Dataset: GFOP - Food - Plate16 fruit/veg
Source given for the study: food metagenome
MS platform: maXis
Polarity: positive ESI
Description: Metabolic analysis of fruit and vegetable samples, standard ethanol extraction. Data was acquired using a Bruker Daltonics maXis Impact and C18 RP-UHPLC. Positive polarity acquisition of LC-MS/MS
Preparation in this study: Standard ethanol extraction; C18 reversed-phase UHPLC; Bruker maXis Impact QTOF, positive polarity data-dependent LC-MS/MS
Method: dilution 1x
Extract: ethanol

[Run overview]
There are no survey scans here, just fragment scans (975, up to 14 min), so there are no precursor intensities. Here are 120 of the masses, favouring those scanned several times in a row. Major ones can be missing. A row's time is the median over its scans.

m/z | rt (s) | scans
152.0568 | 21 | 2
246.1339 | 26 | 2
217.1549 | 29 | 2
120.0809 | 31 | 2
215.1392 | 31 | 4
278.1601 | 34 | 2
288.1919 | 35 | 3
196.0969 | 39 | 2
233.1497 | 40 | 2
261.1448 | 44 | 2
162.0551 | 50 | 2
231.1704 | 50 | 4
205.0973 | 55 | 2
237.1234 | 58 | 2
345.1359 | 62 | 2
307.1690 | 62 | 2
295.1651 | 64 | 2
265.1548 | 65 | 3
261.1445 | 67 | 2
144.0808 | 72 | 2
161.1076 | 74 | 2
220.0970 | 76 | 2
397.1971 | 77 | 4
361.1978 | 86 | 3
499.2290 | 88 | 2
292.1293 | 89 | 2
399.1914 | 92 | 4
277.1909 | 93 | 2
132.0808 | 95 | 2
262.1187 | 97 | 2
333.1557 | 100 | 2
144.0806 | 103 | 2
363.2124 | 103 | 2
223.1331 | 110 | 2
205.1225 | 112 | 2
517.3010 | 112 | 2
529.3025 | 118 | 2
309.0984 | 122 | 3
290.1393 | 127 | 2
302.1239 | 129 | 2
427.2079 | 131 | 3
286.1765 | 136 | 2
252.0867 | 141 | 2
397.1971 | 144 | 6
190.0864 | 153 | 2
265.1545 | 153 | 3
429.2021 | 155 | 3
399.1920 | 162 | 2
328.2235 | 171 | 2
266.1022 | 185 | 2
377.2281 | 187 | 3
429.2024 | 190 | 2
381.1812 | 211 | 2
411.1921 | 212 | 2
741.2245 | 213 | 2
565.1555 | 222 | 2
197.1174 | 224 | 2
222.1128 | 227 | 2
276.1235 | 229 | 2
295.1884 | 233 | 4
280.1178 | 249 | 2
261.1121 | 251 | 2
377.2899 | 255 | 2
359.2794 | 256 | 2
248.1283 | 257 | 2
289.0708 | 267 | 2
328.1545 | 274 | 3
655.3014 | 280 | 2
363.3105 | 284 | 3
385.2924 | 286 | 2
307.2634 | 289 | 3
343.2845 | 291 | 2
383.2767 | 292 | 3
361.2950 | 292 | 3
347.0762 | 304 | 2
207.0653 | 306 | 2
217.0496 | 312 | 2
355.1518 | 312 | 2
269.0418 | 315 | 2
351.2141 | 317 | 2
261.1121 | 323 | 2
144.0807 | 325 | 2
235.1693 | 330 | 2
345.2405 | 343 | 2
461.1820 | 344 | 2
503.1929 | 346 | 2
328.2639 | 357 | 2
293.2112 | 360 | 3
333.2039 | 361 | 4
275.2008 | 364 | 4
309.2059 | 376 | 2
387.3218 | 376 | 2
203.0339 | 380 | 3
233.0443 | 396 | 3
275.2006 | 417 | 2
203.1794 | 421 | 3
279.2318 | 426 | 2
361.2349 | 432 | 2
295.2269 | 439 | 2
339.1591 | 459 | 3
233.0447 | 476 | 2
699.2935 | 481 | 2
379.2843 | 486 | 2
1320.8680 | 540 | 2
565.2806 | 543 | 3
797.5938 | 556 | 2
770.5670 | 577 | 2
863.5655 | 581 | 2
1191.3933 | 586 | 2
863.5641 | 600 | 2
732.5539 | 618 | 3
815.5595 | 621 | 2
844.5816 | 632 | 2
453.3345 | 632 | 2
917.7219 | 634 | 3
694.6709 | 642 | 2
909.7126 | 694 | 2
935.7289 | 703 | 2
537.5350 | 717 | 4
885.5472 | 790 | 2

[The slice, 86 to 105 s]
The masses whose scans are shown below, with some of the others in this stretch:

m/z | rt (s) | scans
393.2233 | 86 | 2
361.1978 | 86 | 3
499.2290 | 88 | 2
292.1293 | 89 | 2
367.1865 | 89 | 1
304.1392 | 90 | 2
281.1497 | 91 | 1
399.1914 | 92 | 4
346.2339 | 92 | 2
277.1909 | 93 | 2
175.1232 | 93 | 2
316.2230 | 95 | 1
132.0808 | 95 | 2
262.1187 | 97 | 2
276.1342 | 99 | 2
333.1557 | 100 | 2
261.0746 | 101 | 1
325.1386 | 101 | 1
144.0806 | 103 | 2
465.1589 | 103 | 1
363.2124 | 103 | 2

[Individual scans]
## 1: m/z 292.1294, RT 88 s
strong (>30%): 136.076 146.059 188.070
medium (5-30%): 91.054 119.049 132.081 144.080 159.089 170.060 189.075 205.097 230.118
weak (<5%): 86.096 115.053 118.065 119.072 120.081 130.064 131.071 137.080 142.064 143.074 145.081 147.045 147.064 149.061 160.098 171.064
Ion formula C14H18N3O4+; adduct and structure open. Likely class: Carboxylic acids and derivatives.
Assigned peaks: 91.054 = C7H7+ | 119.049 = C8H7O+ | 130.064 = C9H8N+ | 132.081 = C9H10N+ | 136.076 = C8H10NO+ | 144.080 = C10H10N+ | 147.045 = C9H7O2+ | 170.060 = C11H8NO+ | 188.070 = C11H10NO2+ | 205.097 = C11H13N2O2+ (C3H5NO2 lost)

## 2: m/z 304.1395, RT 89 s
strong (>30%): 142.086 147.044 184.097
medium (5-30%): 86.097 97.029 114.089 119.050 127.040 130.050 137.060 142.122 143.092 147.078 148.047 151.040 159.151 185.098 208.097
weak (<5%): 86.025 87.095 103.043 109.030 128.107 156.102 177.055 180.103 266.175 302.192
Ion formula probably C13H22NO7+.
Assigned peaks: 86.097 = C5H12N+ | 119.050 = C8H7O+ | 127.040 = C6H7O3+ | 128.107 = C7H14NO+ | 130.050 = C5H8NO3+ | 137.060 = C8H9O2+ | 142.086 = C7H12NO2+ | 142.122 = C8H16NO+ | 147.044 = C9H7O2+ | 177.055 = C10H9O3+ | 184.097 = C9H14NO3+ | 208.097 = C11H14NO3+

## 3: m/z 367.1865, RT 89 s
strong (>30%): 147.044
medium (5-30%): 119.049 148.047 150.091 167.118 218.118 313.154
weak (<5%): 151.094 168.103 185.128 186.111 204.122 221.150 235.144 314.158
C18H27N2O6+; most likely C18H26N2O6 as [M+H]+. No structure assigned.
Assigned peaks: 119.049 = C8H7O+ | 147.044 = C9H7O2+ | 150.091 = C9H12NO+ | 167.118 = C9H15N2O+ | 218.118 = C13H16NO2+ | 313.154 = C18H21N2O3+ (3 H2O lost)

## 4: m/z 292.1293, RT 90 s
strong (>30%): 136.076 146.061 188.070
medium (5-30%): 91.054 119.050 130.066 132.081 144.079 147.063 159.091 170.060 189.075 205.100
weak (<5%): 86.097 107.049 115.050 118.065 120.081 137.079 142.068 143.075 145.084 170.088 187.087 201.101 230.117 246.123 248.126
Ion formula C14H18N3O4+; adduct and structure open. Likely class: Carboxylic acids and derivatives.
Assigned peaks: 91.054 = C7H7+ | 118.065 = C8H8N+ | 119.050 = C8H7O+ | 130.066 = C9H8N+ | 132.081 = C9H10N+ | 136.076 = C8H10NO+ | 146.061 = C9H8NO+ | 159.091 = C10H11N2+ | 170.060 = C11H8NO+ | 188.070 = C11H10NO2+

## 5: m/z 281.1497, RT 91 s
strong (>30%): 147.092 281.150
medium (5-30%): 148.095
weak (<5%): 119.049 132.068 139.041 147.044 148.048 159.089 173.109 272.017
Ion formula probably C14H21N2O4+.
Assigned peaks: 147.092 = C9H11N2+ | 281.150 = C14H21N2O4+ (precursor)
Possible structures for C14H20N2O4 [M+H]+ (probability): Cc1cc2ncn(CC(O)C(O)C(O)CO)c2cc1C (in silico) 0.19 | none of these 0.81

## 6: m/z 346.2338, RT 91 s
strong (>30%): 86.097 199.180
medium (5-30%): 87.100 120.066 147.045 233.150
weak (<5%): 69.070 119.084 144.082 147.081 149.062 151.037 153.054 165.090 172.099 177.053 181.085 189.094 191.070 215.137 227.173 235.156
C16H32N3O5+; most likely C16H31N3O5 as [M+H]+. No structure assigned. Likely class: Polypeptides.
Assigned peaks: 86.097 = C5H12N+ | 120.066 = C4H10NO3+ | 147.045 = C9H7O2+ | 147.081 = C10H11O+ | 199.180 = C11H23N2O+ | 233.150 = C10H21N2O4+

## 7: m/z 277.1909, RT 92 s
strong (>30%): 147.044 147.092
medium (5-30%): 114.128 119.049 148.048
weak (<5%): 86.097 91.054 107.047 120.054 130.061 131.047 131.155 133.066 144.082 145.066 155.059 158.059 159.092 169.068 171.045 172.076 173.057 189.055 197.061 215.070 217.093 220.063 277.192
C16H25N2O2+; most likely C16H24N2O2 as [M+H]+. No structure assigned.
Assigned peaks: 114.128 = C7H16N+ | 119.049 = C8H7O+ | 147.044 = C9H7O2+ | 147.092 = C9H11N2+ | 277.192 = C16H25N2O2+ (precursor)
Possible structures for C16H24N2O2 [M+H]+ (probability): NCCCCCCCNC(=O)C=Cc1ccc(O)cc1 (in silico) 0.05 | CN(C)CCCCCNC(=O)C=Cc1ccc(O)cc1 (in silico) 0.05 | CCN(CC)CCCNC(=O)C=Cc1ccc(O)cc1 0.05 | none of these 0.85

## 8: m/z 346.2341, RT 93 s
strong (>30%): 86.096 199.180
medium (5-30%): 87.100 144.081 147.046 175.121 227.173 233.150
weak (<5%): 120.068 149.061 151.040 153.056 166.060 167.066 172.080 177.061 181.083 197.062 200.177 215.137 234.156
C16H32N3O5+; most likely C16H31N3O5 as [M+H]+. No structure assigned. Likely class: Polypeptides.
Assigned peaks: 86.096 = C5H12N+ | 144.081 = C10H10N+ | 199.180 = C11H23N2O+ | 233.150 = C10H21N2O4+

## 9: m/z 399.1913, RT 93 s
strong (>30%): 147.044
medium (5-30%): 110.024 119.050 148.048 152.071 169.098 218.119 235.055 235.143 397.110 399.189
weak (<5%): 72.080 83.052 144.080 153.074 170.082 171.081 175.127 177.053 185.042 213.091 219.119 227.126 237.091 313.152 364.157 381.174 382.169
C22H27N2O5+; most likely C22H26N2O5 as [M+H]+. No structure assigned. Likely class: Cinnamic acids and derivatives.
Assigned peaks: 110.024 = C5H4NO2+ | 119.050 = C8H7O+ | 147.044 = C9H7O2+ | 152.071 = C8H10NO2+ | 170.082 = C8H12NO3+ | 213.091 = C14H13O2+ | 399.189 = C22H27N2O5+ (precursor)
Possible structures for C22H26N2O5 [M+H]+ (probability): O=C(C=Cc1ccc(O)cc1)NCCCCNC(=O)CCc1ccc(O)c(O)c1 (in silico) 0.13 | NCCCCN(C(=O)C=Cc1ccc(O)cc1)C(=O)CCc1ccc(O)c(O)c1 (in silico) 0.04 | none of these 0.83

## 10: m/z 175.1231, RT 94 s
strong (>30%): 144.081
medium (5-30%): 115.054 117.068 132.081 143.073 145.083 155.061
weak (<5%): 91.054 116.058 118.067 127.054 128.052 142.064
Likely N-Methyltryptamine, CNCCc1c[nH]c2ccccc12 (C11H14N2, [M+H]+). Likely class: Indoles and derivatives.
Assigned peaks: 115.054 = C9H7+ (C2H8N2 lost) | 132.081 = C9H10N+ (C2H5N lost) | 143.073 = C10H9N+• | 144.081 = C10H10N+ (CH5N lost)
Possible structures for C11H14N2 [M+H]+ (probability): N-Methyltryptamine, CNCCc1c[nH]c2ccccc12 0.80 | none of these 0.20

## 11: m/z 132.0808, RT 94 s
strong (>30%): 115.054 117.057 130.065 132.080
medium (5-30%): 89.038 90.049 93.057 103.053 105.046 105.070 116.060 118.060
Ion formula C9H10N+; adduct and structure open. Possibly formed in the source.
Assigned peaks: 89.038 = C7H5+ (C2H5N lost) | 93.057 = C6H7N+• | 105.070 = C8H9+ (HCN lost) | 115.054 = C9H7+ (NH3 lost) | 117.057 = C8H7N+• | 132.080 = C9H10N+ (precursor)

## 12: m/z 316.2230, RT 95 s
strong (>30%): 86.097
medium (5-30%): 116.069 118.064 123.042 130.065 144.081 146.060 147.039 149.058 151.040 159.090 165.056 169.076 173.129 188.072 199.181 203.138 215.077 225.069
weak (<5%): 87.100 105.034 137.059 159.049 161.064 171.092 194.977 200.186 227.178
Ion formula probably C15H30N3O4+. This spectrum alone may not be enough to confirm it.
Assigned peaks: 86.097 = C5H12N+ | 105.034 = C7H5O+ | 130.065 = C9H8N+ | 144.081 = C10H10N+ | 146.060 = C9H8NO+ | 147.039 = C4H7N2O4+ | 149.058 = C7H7N3O+• | 151.040 = C8H7O3+ | 169.076 = C11H9N2+ | 173.129 = C8H17N2O2+ | 199.181 = C11H23N2O+ | 203.138 = C9H19N2O3+

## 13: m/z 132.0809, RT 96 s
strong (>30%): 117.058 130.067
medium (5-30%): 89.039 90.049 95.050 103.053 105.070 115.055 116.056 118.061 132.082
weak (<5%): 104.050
Ion formula C9H10N+; adduct and structure open. Possibly formed in the source.
Assigned peaks: 89.039 = C7H5+ (C2H5N lost) | 103.053 = C8H7+ (CH3N lost) | 104.050 = C7H6N+ (C2H4 lost) | 105.070 = C8H9+ (HCN lost) | 115.055 = C9H7+ (NH3 lost) | 117.058 = C8H7N+• | 132.082 = C9H10N+ (precursor)

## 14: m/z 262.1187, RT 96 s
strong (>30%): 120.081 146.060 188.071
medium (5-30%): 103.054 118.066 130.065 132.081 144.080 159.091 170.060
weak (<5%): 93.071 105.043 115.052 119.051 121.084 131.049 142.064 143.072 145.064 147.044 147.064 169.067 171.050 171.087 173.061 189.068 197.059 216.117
[M+H]+ of C13H15N3O3; a weak lead is Glycyl-tryptophan, NCC(=O)NC(Cc1c[nH]c2ccccc12)C(=O)O or something close to it.
Assigned peaks: 103.054 = C8H7+ | 118.066 = C8H8N+ | 120.081 = C8H10N+ | 130.065 = C9H8N+ | 132.081 = C9H10N+ | 144.080 = C10H10N+ | 145.064 = C10H9O+ | 146.060 = C9H8NO+ | 159.091 = C10H11N2+ | 170.060 = C11H8NO+ (C2H8N2O2 lost) | 188.071 = C11H10NO2+ (C2H6N2O lost)

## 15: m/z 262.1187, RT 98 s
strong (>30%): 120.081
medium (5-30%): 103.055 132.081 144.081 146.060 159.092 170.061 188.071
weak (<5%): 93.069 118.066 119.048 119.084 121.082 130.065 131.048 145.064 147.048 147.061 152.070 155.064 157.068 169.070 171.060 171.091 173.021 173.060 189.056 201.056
C13H16N3O3+; most likely C13H15N3O3 as [M+H]+. No structure assigned. Likely class: Carboxylic acids and derivatives.
Assigned peaks: 103.055 = C8H7+ | 120.081 = C8H10N+ | 132.081 = C9H10N+ | 144.081 = C10H10N+ | 146.060 = C9H8NO+ | 159.092 = C10H11N2+ | 188.071 = C11H10NO2+ (C2H6N2O lost)
Possible structures for C13H15N3O3 [M+H]+ (probability): Glycyl-tryptophan, NCC(=O)NC(Cc1c[nH]c2ccccc12)C(=O)O 0.36 | none of these 0.64

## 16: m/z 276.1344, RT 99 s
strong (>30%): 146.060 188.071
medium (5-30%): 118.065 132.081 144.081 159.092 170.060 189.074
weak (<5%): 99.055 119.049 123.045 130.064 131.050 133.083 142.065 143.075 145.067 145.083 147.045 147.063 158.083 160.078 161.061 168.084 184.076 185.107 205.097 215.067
Likely Alanyl-tryptophan, CC(N)C(=O)NC(Cc1c[nH]c2ccccc12)C(=O)O or a close isomer (C14H17N3O3, [M+H]+). Likely class: Carboxylic acids and derivatives.
Assigned peaks: 118.065 = C8H8N+ | 132.081 = C9H10N+ | 144.081 = C10H10N+ | 146.060 = C9H8NO+ | 159.092 = C10H11N2+ | 170.060 = C11H8NO+ | 188.071 = C11H10NO2+ (C3H8N2O lost)

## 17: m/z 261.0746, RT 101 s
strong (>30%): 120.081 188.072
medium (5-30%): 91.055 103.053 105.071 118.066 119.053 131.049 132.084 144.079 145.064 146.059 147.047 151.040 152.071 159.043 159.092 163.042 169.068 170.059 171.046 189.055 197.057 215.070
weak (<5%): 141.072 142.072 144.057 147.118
By mass alone: 118.066 C8H8N+. No formula scored well. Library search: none.

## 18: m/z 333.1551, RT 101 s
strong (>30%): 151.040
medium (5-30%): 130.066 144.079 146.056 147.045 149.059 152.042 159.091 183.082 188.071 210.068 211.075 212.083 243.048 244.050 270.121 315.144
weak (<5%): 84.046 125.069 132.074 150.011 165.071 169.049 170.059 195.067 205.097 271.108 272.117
C16H21N4O4+; most likely C16H20N4O4 as [M+H]+. No structure assigned. Likely class: Carboxylic acids and derivatives.
Assigned peaks: 146.056 = C4H8N3O3+ | 147.045 = C9H7O2+ | 149.059 = C9H9O2+ | 151.040 = C8H7O3+ | 159.091 = C10H11N2+ | 169.049 = C8H9O4+ | 170.059 = C11H8NO+ | 188.071 = C11H10NO2+ | 211.075 = C14H11O2+ | 271.108 = C15H15N2O3+ (CH6N2O lost)
Possible structures for C16H20N4O4 [M+H]+ (probability): Glutaminyl-tryptophan, NC(=O)CCC(N)C(=O)NC(Cc1c[nH]c2ccccc12)C(=O)O 0.45 | NC(=O)C(N)CCC(=O)NC(Cc1c[nH]c2ccccc12)C(=O)O 0.14 | none of these 0.41

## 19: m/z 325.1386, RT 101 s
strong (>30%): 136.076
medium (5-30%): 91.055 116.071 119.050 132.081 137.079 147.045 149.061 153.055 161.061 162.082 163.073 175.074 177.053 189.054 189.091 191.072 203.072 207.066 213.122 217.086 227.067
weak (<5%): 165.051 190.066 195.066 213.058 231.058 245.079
By mass alone: 136.076 C8H10NO+, 132.081 C9H10N+, 116.071 C5H10NO2+. No formula scored well. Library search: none.

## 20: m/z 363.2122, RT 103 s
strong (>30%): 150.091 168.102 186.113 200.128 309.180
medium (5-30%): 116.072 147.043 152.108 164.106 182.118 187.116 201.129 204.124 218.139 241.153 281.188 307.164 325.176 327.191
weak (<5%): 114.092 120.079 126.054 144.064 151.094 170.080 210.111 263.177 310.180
C16H31N2O7+; most likely C16H30N2O7 as [M+H]+. No structure assigned.
Assigned peaks: 114.092 = C6H12NO+ | 150.091 = C9H12NO+ | 152.108 = C9H14NO+ | 168.102 = C9H14NO2+ | 182.118 = C10H16NO2+ | 186.113 = C9H16NO3+ | 200.128 = C10H18NO3+ | 204.124 = C9H18NO4+ | 218.139 = C10H20NO4+ | 309.180 = C16H25N2O4+ (3 H2O lost) | 327.191 = C16H27N2O5+ (2 H2O lost)

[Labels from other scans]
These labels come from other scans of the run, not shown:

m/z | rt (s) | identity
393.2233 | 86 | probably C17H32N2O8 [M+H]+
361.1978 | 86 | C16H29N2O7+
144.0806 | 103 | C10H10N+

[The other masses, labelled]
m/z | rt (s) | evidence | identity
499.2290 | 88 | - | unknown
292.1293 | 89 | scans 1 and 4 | C14H18N3O4+
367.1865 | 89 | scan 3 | probably C18H26N2O6 [M+H]+
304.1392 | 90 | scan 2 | tentatively C13H22NO7+
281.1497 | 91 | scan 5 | tentatively C14H21N2O4+
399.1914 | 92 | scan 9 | probably C22H26N2O5 [M+H]+
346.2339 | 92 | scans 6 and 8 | probably C16H31N3O5 [M+H]+
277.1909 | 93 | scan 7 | probably C16H24N2O2 [M+H]+
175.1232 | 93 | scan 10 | likely N-Methyltryptamine, C11H14N2 [M+H]+
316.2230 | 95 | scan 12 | tentatively C15H30N3O4+
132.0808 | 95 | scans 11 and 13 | C9H10N+
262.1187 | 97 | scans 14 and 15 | tentatively Glycyl-tryptophan or an isomer, C13H15N3O3 [M+H]+
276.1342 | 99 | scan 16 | likely Alanyl-tryptophan or an isomer, C14H17N3O3 [M+H]+
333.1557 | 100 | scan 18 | probably C16H20N4O4 [M+H]+
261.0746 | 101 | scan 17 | unknown
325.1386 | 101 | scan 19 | unknown
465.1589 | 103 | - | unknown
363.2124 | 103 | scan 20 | probably C16H30N2O7 [M+H]+